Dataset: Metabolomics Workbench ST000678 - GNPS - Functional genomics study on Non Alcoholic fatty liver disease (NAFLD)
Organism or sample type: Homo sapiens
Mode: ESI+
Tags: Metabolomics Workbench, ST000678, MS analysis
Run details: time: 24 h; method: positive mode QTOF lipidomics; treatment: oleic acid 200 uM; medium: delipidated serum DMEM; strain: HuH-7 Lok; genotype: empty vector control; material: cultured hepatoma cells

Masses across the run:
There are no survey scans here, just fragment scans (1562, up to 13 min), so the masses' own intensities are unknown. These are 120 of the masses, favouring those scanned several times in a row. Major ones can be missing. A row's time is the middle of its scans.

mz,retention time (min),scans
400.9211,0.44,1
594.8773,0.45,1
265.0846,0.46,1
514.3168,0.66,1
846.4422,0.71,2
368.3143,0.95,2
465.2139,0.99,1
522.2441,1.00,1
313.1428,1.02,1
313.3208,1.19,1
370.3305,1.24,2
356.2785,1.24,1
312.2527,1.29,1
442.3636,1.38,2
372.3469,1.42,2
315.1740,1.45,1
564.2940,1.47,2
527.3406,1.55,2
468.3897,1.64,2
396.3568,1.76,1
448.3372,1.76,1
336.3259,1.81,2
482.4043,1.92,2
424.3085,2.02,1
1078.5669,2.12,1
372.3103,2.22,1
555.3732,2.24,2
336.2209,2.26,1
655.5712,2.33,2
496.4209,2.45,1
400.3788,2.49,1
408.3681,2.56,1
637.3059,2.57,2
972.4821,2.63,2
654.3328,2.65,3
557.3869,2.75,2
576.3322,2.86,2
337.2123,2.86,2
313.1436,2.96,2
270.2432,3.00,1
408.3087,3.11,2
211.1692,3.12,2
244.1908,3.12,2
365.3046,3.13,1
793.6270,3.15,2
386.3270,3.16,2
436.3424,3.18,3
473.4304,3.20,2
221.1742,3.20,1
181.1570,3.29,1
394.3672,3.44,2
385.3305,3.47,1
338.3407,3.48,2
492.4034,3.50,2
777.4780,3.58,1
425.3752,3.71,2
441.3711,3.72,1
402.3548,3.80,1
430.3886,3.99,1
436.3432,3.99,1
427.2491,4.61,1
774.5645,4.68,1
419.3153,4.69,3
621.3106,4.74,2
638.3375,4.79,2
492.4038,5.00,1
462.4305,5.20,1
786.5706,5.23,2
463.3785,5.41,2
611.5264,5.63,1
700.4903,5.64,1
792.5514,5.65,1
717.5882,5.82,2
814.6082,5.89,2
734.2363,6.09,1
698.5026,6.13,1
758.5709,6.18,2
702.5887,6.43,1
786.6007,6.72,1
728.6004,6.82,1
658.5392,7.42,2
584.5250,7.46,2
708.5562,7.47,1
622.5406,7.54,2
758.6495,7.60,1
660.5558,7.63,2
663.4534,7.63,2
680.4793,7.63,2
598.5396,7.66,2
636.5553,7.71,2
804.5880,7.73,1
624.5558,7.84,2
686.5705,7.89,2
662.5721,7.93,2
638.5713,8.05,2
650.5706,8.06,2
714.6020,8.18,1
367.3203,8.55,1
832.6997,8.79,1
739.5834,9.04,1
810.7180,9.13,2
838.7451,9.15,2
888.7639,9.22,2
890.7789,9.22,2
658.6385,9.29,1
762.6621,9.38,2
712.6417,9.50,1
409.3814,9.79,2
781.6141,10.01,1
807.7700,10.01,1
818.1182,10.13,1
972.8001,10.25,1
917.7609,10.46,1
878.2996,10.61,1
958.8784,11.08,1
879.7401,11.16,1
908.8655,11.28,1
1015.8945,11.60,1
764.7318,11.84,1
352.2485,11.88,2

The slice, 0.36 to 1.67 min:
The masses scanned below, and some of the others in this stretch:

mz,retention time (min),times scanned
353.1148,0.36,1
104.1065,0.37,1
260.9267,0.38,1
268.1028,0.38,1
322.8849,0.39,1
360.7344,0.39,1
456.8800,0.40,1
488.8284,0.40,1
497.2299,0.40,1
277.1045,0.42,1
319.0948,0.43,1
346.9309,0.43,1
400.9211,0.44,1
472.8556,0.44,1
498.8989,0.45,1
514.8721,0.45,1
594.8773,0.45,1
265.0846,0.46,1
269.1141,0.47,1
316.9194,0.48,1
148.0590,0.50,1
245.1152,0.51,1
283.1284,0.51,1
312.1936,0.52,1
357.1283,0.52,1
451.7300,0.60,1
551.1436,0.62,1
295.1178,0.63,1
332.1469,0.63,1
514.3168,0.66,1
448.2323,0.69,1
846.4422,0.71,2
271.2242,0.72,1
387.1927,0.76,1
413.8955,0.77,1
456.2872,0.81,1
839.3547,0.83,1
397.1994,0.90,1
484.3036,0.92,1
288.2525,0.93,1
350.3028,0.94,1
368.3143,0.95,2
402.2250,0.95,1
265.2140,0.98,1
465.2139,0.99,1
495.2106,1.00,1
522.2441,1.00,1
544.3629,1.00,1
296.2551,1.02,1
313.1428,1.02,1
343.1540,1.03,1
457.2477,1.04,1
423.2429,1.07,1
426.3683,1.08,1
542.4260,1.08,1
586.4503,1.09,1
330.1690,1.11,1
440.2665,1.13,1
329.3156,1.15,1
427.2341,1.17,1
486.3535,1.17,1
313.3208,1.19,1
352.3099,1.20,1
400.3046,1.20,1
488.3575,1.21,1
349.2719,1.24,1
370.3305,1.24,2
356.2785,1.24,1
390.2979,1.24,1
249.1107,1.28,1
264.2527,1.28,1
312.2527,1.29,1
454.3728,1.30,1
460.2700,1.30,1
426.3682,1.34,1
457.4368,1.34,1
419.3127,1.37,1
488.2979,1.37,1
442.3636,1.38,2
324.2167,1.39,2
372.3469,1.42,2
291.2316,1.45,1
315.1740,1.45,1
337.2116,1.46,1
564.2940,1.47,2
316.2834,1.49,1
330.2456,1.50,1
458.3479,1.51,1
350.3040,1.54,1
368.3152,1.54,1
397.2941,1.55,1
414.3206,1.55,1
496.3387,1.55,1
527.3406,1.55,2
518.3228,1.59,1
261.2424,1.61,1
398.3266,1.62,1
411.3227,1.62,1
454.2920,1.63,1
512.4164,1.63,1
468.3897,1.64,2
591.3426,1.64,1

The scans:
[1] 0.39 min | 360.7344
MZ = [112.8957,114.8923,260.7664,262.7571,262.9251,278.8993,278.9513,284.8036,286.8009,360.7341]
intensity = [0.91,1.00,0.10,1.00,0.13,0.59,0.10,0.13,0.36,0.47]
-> Likely inorganic or metal-containing ion. Confidence 0.80.

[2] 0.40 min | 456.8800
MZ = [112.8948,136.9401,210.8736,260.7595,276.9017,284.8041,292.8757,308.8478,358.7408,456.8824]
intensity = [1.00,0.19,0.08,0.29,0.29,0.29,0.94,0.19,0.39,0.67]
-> Likely inorganic or metal-containing ion. Confidence 0.80.

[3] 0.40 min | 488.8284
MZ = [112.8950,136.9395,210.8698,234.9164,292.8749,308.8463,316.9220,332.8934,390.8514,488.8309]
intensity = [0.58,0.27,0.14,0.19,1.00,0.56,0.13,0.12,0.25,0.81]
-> Likely inorganic or metal-containing ion. Confidence 0.80.

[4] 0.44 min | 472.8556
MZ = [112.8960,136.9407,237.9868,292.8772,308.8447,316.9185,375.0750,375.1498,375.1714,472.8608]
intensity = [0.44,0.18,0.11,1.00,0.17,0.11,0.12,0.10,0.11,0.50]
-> Likely inorganic or metal-containing ion. Confidence 0.80.

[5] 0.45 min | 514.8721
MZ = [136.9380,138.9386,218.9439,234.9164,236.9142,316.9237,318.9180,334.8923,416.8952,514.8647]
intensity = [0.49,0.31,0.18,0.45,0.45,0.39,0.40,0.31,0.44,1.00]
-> Likely inorganic or metal-containing ion. Confidence 0.80.

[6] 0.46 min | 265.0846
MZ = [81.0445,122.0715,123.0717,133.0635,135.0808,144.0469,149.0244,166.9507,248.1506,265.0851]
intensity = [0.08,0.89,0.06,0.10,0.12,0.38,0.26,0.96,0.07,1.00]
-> Small ions: 135.0808 C9H11O+, 81.0445 C4H5N2+.

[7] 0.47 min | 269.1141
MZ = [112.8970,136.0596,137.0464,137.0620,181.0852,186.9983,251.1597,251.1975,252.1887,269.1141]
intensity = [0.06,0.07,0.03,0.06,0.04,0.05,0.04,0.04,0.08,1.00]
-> Unknown.

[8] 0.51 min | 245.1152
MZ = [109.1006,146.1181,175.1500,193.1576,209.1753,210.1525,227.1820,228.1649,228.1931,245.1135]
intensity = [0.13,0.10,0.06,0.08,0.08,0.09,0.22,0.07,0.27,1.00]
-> Small ions: 146.1181 C7H16NO2+, 109.1006 C8H13+.

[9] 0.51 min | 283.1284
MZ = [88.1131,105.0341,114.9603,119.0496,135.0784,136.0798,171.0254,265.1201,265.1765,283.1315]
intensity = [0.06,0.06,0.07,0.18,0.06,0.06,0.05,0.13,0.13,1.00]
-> Not annotated.

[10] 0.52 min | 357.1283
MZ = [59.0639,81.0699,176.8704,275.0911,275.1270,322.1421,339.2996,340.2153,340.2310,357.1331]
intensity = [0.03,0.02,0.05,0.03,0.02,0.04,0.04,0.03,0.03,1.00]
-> Small ions: 81.0699 C6H9+.

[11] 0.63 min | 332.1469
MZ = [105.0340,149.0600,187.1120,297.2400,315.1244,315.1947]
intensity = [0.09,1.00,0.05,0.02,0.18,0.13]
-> [M+NH4]+ of C18H18O5, probably Diethylene glycol dibenzoate, O=C(OCCOCCOC(=O)c1ccccc1)c1ccccc1. Confidence 0.86. Class: Benzene and substituted derivatives.
Annotated peaks: 315.1244 C18H19O5+ (NH3 lost); 187.1120 C13H15O+ (C5H7NO4 lost); 149.0600 C9H9O2+ (*CCOC(=O)c1ccccc1); 105.0340 C7H5O+ benzoyl
Chance of each structure for C18H18O5 [M+NH4]+: 0.86 Diethylene glycol dibenzoate, O=C(OCCOCCOC(=O)c1ccccc1)c1ccccc1; 0.14 other

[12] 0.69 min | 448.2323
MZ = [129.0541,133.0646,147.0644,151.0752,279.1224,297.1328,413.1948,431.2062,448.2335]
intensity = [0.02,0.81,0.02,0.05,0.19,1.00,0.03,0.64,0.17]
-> Likely formula C24H30O7 ([M+NH4]+, ion C24H34NO7+). Confidence 0.97.
Annotated peaks: 448.2335 C24H34NO7+ precursor; 431.2062 C24H31O7+ (NH3 lost); 297.1328 C15H21O6+ (C9H13NO lost); 279.1224 C15H19O5+ (C9H15NO2 lost); 151.0752 C9H11O2+; 133.0646 C9H9O+

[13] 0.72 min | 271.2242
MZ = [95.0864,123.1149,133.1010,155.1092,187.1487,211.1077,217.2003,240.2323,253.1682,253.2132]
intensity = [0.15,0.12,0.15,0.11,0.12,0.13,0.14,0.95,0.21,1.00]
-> Precursor loses H2O to 253.2132.

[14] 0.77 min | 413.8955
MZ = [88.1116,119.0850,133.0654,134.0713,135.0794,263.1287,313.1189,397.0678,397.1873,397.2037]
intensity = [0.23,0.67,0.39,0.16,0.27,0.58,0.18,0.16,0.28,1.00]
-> Small ions: 119.0850 C9H11+, 88.1116 C5H14N+.

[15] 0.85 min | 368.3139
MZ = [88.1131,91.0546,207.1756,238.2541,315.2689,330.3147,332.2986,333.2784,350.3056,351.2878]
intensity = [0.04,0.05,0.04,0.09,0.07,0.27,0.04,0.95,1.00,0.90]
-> The ion is C22H42NO3+. Confidence 1.00.
Annotated peaks: 351.2878 C22H39O3+ (NH3 lost); 350.3056 C22H40NO2+ (H2O lost); 333.2784 C22H37O2+ (H2O + NH3 lost); 315.2689 C22H35O+ (2 H2O + NH3 lost); 238.2541 C16H32N+ (C6H10O3 lost); 91.0546 C7H7+

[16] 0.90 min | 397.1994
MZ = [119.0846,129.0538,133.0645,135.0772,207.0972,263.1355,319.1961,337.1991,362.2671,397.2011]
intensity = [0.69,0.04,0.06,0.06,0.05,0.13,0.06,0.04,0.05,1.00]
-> The ion is C24H29O5+. A better scan would help confirm this. Confidence 0.91.
Annotated peaks: 397.2011 C24H29O5+ precursor; 133.0645 C9H9O+; 129.0538 C6H9O3+; 119.0846 C9H11+
Chance of each structure for C24H30O6 [M+H-H2O]+: 0.17 Dimethyldibenzylidene sorbitol, Cc1ccc(C2OC3COC(c4ccc(C)c(C)c4)OC3C(C(O)CO)O2)cc1C; 0.06 Cc1ccc(C)c(C2OC3COC(c4cc(C)ccc4C)OC3C(C(O)CO)O2)c1; 0.77 other

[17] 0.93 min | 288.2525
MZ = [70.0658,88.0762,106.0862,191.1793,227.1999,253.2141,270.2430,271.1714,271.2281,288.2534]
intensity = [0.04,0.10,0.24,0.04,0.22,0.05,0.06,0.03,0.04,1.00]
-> The ion is C16H34NO3+. Confidence 1.00. Class: Fatty Acyls.
Annotated peaks: 288.2534 C16H34NO3+ precursor; 271.2281 C16H31O3+ (NH3 lost); 270.2430 C16H32NO2+ (H2O lost); 227.1999 C14H27O2+ (C2H7NO lost); 191.1793 C14H23+; 106.0862 C4H12NO2+ (C12H22O lost); 88.0762 C4H10NO+; 70.0658 C4H8N+

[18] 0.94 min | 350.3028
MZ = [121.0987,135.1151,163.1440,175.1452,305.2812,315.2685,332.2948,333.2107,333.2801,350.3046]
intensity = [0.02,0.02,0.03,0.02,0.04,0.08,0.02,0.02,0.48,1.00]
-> Tentative formulas, best first: C22H40NO2+ 0.75. The first would be C22H39NO2 as [M+H]+. Assuming C22H40NO2+: fragment formulas: 333.2801 C22H37O2+, 332.2948 C22H38NO+, 315.2685 C22H35O+.

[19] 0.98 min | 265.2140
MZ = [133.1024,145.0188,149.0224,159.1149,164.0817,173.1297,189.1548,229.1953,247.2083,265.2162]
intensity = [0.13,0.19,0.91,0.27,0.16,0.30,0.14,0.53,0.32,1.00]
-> No annotation.

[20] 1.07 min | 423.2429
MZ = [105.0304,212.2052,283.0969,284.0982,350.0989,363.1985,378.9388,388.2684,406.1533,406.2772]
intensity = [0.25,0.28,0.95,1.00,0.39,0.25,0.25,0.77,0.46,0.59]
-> No annotation.

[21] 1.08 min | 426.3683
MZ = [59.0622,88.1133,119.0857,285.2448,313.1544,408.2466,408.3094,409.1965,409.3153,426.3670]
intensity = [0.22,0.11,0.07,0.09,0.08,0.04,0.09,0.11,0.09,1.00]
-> Small ions: 119.0857 C9H11+.

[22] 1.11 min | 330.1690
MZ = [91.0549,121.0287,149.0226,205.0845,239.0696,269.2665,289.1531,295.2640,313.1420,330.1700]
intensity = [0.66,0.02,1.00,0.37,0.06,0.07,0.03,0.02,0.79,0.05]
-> The ion is C19H24NO4+. Confidence 1.00. Class: Benzene and substituted derivatives.
Annotated peaks: 330.1700 C19H24NO4+ precursor; 313.1420 C19H21O4+ (NH3 lost); 205.0845 C12H13O3+ (C7H11NO lost); 149.0226 C8H5O3+ (C11H19NO lost); 91.0549 C7H7+

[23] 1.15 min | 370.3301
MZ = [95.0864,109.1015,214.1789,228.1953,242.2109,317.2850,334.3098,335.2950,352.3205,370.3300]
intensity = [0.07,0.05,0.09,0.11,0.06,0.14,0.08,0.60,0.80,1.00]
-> Likely formula C22H43NO3 ([M+H]+, ion C22H44NO3+). Confidence 0.79.
Annotated peaks: 370.3300 C22H44NO3+ precursor; 352.3205 C22H42NO2+ (H2O lost); 335.2950 C22H39O2+ (H2O + NH3 lost); 334.3098 C22H40NO+ (2 H2O lost); 317.2850 C22H37O+ (2 H2O + NH3 lost); 242.2109 C14H28NO2+ (C8H16O lost); 228.1953 C13H26NO2+ (C9H18O lost); 214.1789 C12H24NO2+ (C10H20O lost); 109.1015 C8H13+; 95.0864 C7H11+

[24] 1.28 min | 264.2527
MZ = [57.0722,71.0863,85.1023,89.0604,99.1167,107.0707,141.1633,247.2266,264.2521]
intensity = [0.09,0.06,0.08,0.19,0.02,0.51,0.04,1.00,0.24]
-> Likely formula C14H30O3 ([M+NH4]+, ion C14H34NO3+). Confidence 0.93.
Annotated peaks: 264.2521 C14H34NO3+ precursor; 247.2266 C14H31O3+ (NH3 lost); 141.1633 C10H21+; 107.0707 C4H11O3+ (C10H23N lost); 71.0863 C5H11+
Chance of each structure for C14H30O3 [M+NH4]+: 0.42 2-(2-decoxyethoxy)ethanol, CCCCCCCCCCOCCOCCO; 0.05 2-[2-(8-methylnonoxy)ethoxy]ethanol, CC(C)CCCCCCCOCCOCCO; 0.04 2-[2-(3-methylnonoxy)ethoxy]ethanol, CCCCCCC(C)CCOCCOCCO; 0.03 2-[2-(7-methylnonoxy)ethoxy]ethanol, CCC(C)CCCCCCOCCOCCO; 0.46 other

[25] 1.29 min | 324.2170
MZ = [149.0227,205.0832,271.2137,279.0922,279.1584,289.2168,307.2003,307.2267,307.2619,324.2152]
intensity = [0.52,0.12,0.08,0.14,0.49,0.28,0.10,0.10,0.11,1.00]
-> Tentative composition C18H30NO4+. Confidence 0.55.
Annotated peaks: 324.2152 C18H30NO4+ precursor; 279.1584 C16H23O4+ (C2H7N lost); 149.0227 C8H5O3+

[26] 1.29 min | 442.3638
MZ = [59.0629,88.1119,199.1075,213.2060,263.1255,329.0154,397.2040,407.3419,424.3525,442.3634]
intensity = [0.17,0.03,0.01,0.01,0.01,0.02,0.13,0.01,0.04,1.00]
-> Precursor loses H2O to 424.3525. Small ions: 88.1119 C5H14N+.

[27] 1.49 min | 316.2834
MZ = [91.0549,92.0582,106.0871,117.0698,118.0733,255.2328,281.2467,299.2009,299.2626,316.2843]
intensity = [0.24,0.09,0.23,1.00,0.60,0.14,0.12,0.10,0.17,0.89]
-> The ion is C18H38NO3+. Confidence 0.99.
Annotated peaks: 316.2843 C18H38NO3+ precursor; 281.2467 C18H33O2+ (H2O + NH3 lost); 255.2328 C16H31O2+ (C2H7NO lost); 117.0698 C9H9+; 106.0871 C4H12NO2+; 91.0549 C7H7+

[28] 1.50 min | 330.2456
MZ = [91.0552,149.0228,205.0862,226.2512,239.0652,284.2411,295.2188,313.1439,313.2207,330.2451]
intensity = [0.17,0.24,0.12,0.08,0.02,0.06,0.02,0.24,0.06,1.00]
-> Precursor loses NH3 to 313.2207, CH2O2 to 284.2411.

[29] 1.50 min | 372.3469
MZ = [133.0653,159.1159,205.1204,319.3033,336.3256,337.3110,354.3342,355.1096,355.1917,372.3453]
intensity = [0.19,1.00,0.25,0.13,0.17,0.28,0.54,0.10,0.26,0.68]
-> [M]+ of C22H46NO3; a weak lead is 2-hexadecanoyloxyethyl-(2-hydroxyethyl)-dimethylazanium, CCCCCCCCCCCCCCCC(=O)OCC[N+](C)(C)CCO or something close to it. A better scan would help confirm this. Confidence 0.66.
Annotated peaks: 372.3453 C22H46NO3+ precursor; 337.3110 C22H41O2+ (H2O + NH3 lost); 336.3256 C22H42NO+ (2 H2O lost); 159.1159 C12H15+

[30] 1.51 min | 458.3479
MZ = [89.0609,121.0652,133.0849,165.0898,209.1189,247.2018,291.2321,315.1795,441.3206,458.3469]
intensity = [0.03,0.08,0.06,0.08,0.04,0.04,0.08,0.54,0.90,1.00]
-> Likely formula C25H44O6 ([M+NH4]+, ion C25H48NO6+). Confidence 0.99. Class: Benzene and substituted derivatives.
Annotated peaks: 458.3469 C25H48NO6+ precursor; 441.3206 C25H45O6+ (NH3 lost); 315.1795 C16H27O6+ (C9H21N lost); 121.0652 C8H9O+
Chance of each structure for C25H44O6 [M+NH4]+: 0.50 CCCCCCC(C)(C)c1ccc(OCCOCCOCCOCCOCCO)cc1; 0.06 CCCCCCCCCc1ccc(OCCOCCOCCOCCOCCO)cc1; 0.04 CCC(C)CCC(CC)c1ccc(OCCOCCOCCOCCOCCO)cc1; 0.04 CCCCCC(C)(CC)c1ccc(OCCOCCOCCOCCOCCO)cc1; 0.36 other

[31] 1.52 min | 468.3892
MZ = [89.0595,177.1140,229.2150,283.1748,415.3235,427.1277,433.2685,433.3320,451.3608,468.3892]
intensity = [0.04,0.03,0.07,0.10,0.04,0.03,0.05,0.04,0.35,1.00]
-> Likely formula C24H50O7 ([M+NH4]+, ion C24H54NO7+). Confidence 0.95.
Annotated peaks: 468.3892 C24H54NO7+ precursor; 451.3608 C24H51O7+ (NH3 lost); 283.1748 C12H27O7+ (C12H27N lost); 229.2150 C14H29O2+
Chance of each structure for C24H50O7 [M+NH4]+: 0.24 Hexaethylene glycol monododecyl ether, CCCCCCCCCCCCOCCOCCOCCOCCOCCOCCO; 0.07 CCCCCCCCCCCOCCOCCOCCOCCOCCOCCOC; 0.69 other

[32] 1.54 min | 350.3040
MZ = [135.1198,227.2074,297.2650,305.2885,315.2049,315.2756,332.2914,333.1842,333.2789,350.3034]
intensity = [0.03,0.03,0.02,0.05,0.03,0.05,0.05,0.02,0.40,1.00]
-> The ion is C22H40NO2+. Confidence 0.99.
Annotated peaks: 350.3034 C22H40NO2+ precursor; 333.2789 C22H37O2+ (NH3 lost)

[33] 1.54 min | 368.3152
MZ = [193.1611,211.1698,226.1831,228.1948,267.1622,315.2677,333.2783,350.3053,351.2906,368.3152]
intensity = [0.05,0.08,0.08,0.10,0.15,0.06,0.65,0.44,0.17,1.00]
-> Likely formula C22H41NO3 ([M+H]+, ion C22H42NO3+). Confidence 0.90.
Annotated peaks: 368.3152 C22H42NO3+ precursor; 351.2906 C22H39O3+ (NH3 lost); 350.3053 C22H40NO2+ (H2O lost); 333.2783 C22H37O2+ (H2O + NH3 lost); 315.2677 C22H35O+ (2 H2O + NH3 lost); 228.1948 C13H26NO2+ (C9H16O lost); 211.1698 C13H23O2+ (C9H19NO lost)

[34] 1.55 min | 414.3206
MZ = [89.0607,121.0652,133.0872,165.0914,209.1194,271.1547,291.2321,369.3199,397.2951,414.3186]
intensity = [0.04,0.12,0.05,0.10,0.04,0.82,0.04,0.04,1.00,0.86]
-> Likely formula C23H40O5 ([M+NH4]+, ion C23H44NO5+). Confidence 0.93.
Annotated peaks: 414.3186 C23H44NO5+ precursor; 397.2951 C23H41O5+ (NH3 lost); 271.1547 C14H23O5+ (C9H21N lost); 165.0914 C10H13O2+; 121.0652 C8H9O+

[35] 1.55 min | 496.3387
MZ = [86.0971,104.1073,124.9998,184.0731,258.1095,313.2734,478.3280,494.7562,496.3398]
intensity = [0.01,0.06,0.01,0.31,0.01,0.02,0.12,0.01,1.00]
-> LPC 16:0, C24H50NO7P, [M+H]+; lysophosphatidylcholine by its class-specific fragments.
Annotated peaks: 496.3398 C24H51NO7P+ precursor; 478.3280 C24H49NO6P+ (H2O lost); 313.2734 C19H37O3+ (C5H14NO4P lost); 184.0731 C5H15NO4P+; 124.9998 C2H6O4P+; 104.1073 C5H14NO+; 86.0971 C5H12N+

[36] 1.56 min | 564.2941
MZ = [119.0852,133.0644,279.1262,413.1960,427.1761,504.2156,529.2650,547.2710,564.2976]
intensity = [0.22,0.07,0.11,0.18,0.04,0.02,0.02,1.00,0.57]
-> Tentative composition C33H42NO7+. Confidence 0.57.
Annotated peaks: 564.2976 C33H42NO7+ precursor; 547.2710 C33H39O7+ (NH3 lost); 427.1761 C24H27O7+ (C9H15N lost); 413.1960 C24H29O6+ (C9H13NO lost); 279.1262 C18H17NO2+•; 133.0644 C9H9O+; 119.0852 C9H11+

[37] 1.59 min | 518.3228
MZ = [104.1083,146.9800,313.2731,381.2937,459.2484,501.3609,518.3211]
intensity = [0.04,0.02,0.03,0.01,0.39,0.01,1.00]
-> Appears at about the same time as scan 35, and together they fit one molecule, C24H50NO7P, as [M+H]+ there and [M+Na]+ here. [M+Na]+ of C24H50NO7P. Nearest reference: LPC 16:0; the fit is partial. Branching and the place of the chain on the backbone are not determined. Belongs to lysophosphatidylcholine.
Annotated peaks: 518.3211 C24H50NNaO7P+ precursor; 459.2484 C21H41NaO7P+ (C3H9N lost); 313.2731 C19H37O3+

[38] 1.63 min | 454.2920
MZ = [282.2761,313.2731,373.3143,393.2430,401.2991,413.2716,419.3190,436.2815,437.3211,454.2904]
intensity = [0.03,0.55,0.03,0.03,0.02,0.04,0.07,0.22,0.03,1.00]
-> [M+H]+ of LPE 16:0, C21H44NO7P (rule-based lipid annotation).
Annotated peaks: 454.2904 C21H45NO7P+ precursor; 436.2815 C21H43NO6P+ (H2O lost); 313.2731 C19H37O3+ (C2H8NO4P lost)

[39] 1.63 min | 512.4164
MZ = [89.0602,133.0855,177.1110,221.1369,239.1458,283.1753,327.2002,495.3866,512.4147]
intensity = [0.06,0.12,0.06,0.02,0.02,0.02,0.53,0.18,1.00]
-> Likely formula C26H54O8 ([M+NH4]+, ion C26H58NO8+). Confidence 0.97. Class: Organooxygen compounds.
Annotated peaks: 512.4147 C26H58NO8+ precursor; 495.3866 C26H55O8+ (NH3 lost); 327.2002 C14H31O8+ (C12H27N lost); 283.1753 C12H27O7+; 177.1110 C8H17O4+; 133.0855 C6H13O3+; 89.0602 C4H9O2+
Chance of each structure for C26H54O8 [M+NH4]+: 0.18 Dodecylheptaglycol, CCCCCCCCCCCCOCCOCCOCCOCCOCCOCCOCCO; 0.07 CCCCCCCCCCC(C)OCCOCCOCCOCCOCCOCCOCCO (in silico); 0.06 CCCCCCCC(CCCC)OCCOCCOCCOCCOCCOCCOCCO; 0.69 other

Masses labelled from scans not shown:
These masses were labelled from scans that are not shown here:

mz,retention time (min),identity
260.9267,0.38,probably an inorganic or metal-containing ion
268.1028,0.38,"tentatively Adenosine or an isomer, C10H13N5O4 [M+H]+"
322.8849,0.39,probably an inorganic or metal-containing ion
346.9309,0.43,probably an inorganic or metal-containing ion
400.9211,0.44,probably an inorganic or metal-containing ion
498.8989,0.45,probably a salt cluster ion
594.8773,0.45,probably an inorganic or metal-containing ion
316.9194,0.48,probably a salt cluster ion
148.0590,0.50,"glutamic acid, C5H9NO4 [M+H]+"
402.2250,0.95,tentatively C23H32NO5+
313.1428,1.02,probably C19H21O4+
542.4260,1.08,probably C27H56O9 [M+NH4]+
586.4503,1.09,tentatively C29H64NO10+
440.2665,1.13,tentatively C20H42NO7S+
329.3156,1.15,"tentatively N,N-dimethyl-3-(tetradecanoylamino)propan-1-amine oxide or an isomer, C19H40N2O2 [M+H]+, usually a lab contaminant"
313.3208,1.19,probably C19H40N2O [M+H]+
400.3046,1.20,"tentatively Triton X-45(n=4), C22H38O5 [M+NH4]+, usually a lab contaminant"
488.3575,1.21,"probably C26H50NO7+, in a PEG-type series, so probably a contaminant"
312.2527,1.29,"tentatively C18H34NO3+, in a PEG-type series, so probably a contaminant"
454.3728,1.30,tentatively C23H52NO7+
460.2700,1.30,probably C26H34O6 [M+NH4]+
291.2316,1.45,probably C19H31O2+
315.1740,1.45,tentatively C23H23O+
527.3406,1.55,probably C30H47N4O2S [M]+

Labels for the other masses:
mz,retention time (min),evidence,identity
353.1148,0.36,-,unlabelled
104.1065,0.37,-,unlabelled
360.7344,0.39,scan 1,probably an inorganic or metal-containing ion
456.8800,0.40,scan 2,probably an inorganic or metal-containing ion
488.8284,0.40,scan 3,probably an inorganic or metal-containing ion
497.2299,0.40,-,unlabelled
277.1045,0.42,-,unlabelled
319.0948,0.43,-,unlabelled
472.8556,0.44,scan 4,probably an inorganic or metal-containing ion
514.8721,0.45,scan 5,probably an inorganic or metal-containing ion
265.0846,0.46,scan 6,unlabelled
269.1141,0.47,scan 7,unlabelled
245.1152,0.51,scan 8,unlabelled
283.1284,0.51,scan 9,unlabelled
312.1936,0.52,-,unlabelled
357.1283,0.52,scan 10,unlabelled
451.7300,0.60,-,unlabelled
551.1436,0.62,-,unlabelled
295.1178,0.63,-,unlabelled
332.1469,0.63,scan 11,"likely Diethylene glycol dibenzoate, C18H18O5 [M+NH4]+, usually a lab contaminant"
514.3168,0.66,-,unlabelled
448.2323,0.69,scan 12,probably C24H30O7 [M+NH4]+
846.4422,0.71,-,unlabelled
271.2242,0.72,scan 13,unlabelled
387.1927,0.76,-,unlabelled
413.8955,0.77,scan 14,unlabelled
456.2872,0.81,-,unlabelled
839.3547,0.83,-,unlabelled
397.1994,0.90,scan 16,probably C24H29O5+
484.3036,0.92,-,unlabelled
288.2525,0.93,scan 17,C16H34NO3+
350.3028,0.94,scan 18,unlabelled
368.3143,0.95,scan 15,C22H42NO3+
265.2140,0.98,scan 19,unlabelled
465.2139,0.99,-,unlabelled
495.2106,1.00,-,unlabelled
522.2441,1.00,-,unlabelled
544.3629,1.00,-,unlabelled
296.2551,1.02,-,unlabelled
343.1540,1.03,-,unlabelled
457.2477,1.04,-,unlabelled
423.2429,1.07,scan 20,unlabelled
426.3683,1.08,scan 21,unlabelled
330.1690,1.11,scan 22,C19H24NO4+
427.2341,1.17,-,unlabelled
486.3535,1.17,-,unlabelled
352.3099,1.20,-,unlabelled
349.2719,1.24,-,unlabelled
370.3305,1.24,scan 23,probably C22H43NO3 [M+H]+
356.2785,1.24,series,"likely an ethoxylated polymer, in a series 44.026 Da apart in neutral mass"
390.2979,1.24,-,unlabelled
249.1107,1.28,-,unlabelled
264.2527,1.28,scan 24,probably C14H30O3 [M+NH4]+
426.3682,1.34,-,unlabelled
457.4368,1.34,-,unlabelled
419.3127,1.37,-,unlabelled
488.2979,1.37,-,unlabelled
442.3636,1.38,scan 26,unlabelled
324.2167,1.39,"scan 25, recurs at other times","tentatively C18H30NO4+ (perhaps background, or a peak's tail)"
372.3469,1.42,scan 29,"tentatively 2-hexadecanoyloxyethyl-(2-hydroxyethyl)-dimethylazanium or an isomer, C22H46NO3 [M]+"
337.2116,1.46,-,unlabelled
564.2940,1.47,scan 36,tentatively C33H42NO7+
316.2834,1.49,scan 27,C18H38NO3+
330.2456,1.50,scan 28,unlabelled
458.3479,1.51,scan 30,probably C25H44O6 [M+NH4]+
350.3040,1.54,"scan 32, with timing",probably [M+H-H2O]+ of the molecule that gives 368.3152 (C22H41NO3)
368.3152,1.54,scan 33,probably C22H41NO3 [M+H]+
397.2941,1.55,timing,probably [M+H]+ of the molecule that gives 414.3206 (C23H40O5)
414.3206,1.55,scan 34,probably C23H40O5 [M+NH4]+
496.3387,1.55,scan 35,"LPC 16:0, C24H50NO7P [M+H]+"
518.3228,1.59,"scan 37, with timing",probably [M+Na]+ of the molecule that gives 496.3387 (LPC 16:0)
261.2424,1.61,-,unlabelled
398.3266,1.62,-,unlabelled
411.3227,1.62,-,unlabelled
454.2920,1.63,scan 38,"LPE 16:0, C21H44NO7P [M+H]+"
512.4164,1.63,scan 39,probably C26H54O8 [M+NH4]+
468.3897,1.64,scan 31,probably C24H50O7 [M+NH4]+
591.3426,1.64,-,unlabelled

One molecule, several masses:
- At 1.54 min, 2 masses probably come from one molecule, C22H41NO3: 368.3152 [M+H]+ and 350.3040 [M+H-H2O]+.
- At 1.55 min, 2 masses probably come from one molecule, C23H40O5: 414.3206 [M+NH4]+ and 397.2941 [M+H]+.
- At 1.55 min, 2 masses probably come from one molecule, LPC 16:0 (C24H50NO7P): 496.3387 [M+H]+ and 518.3228 [M+Na]+.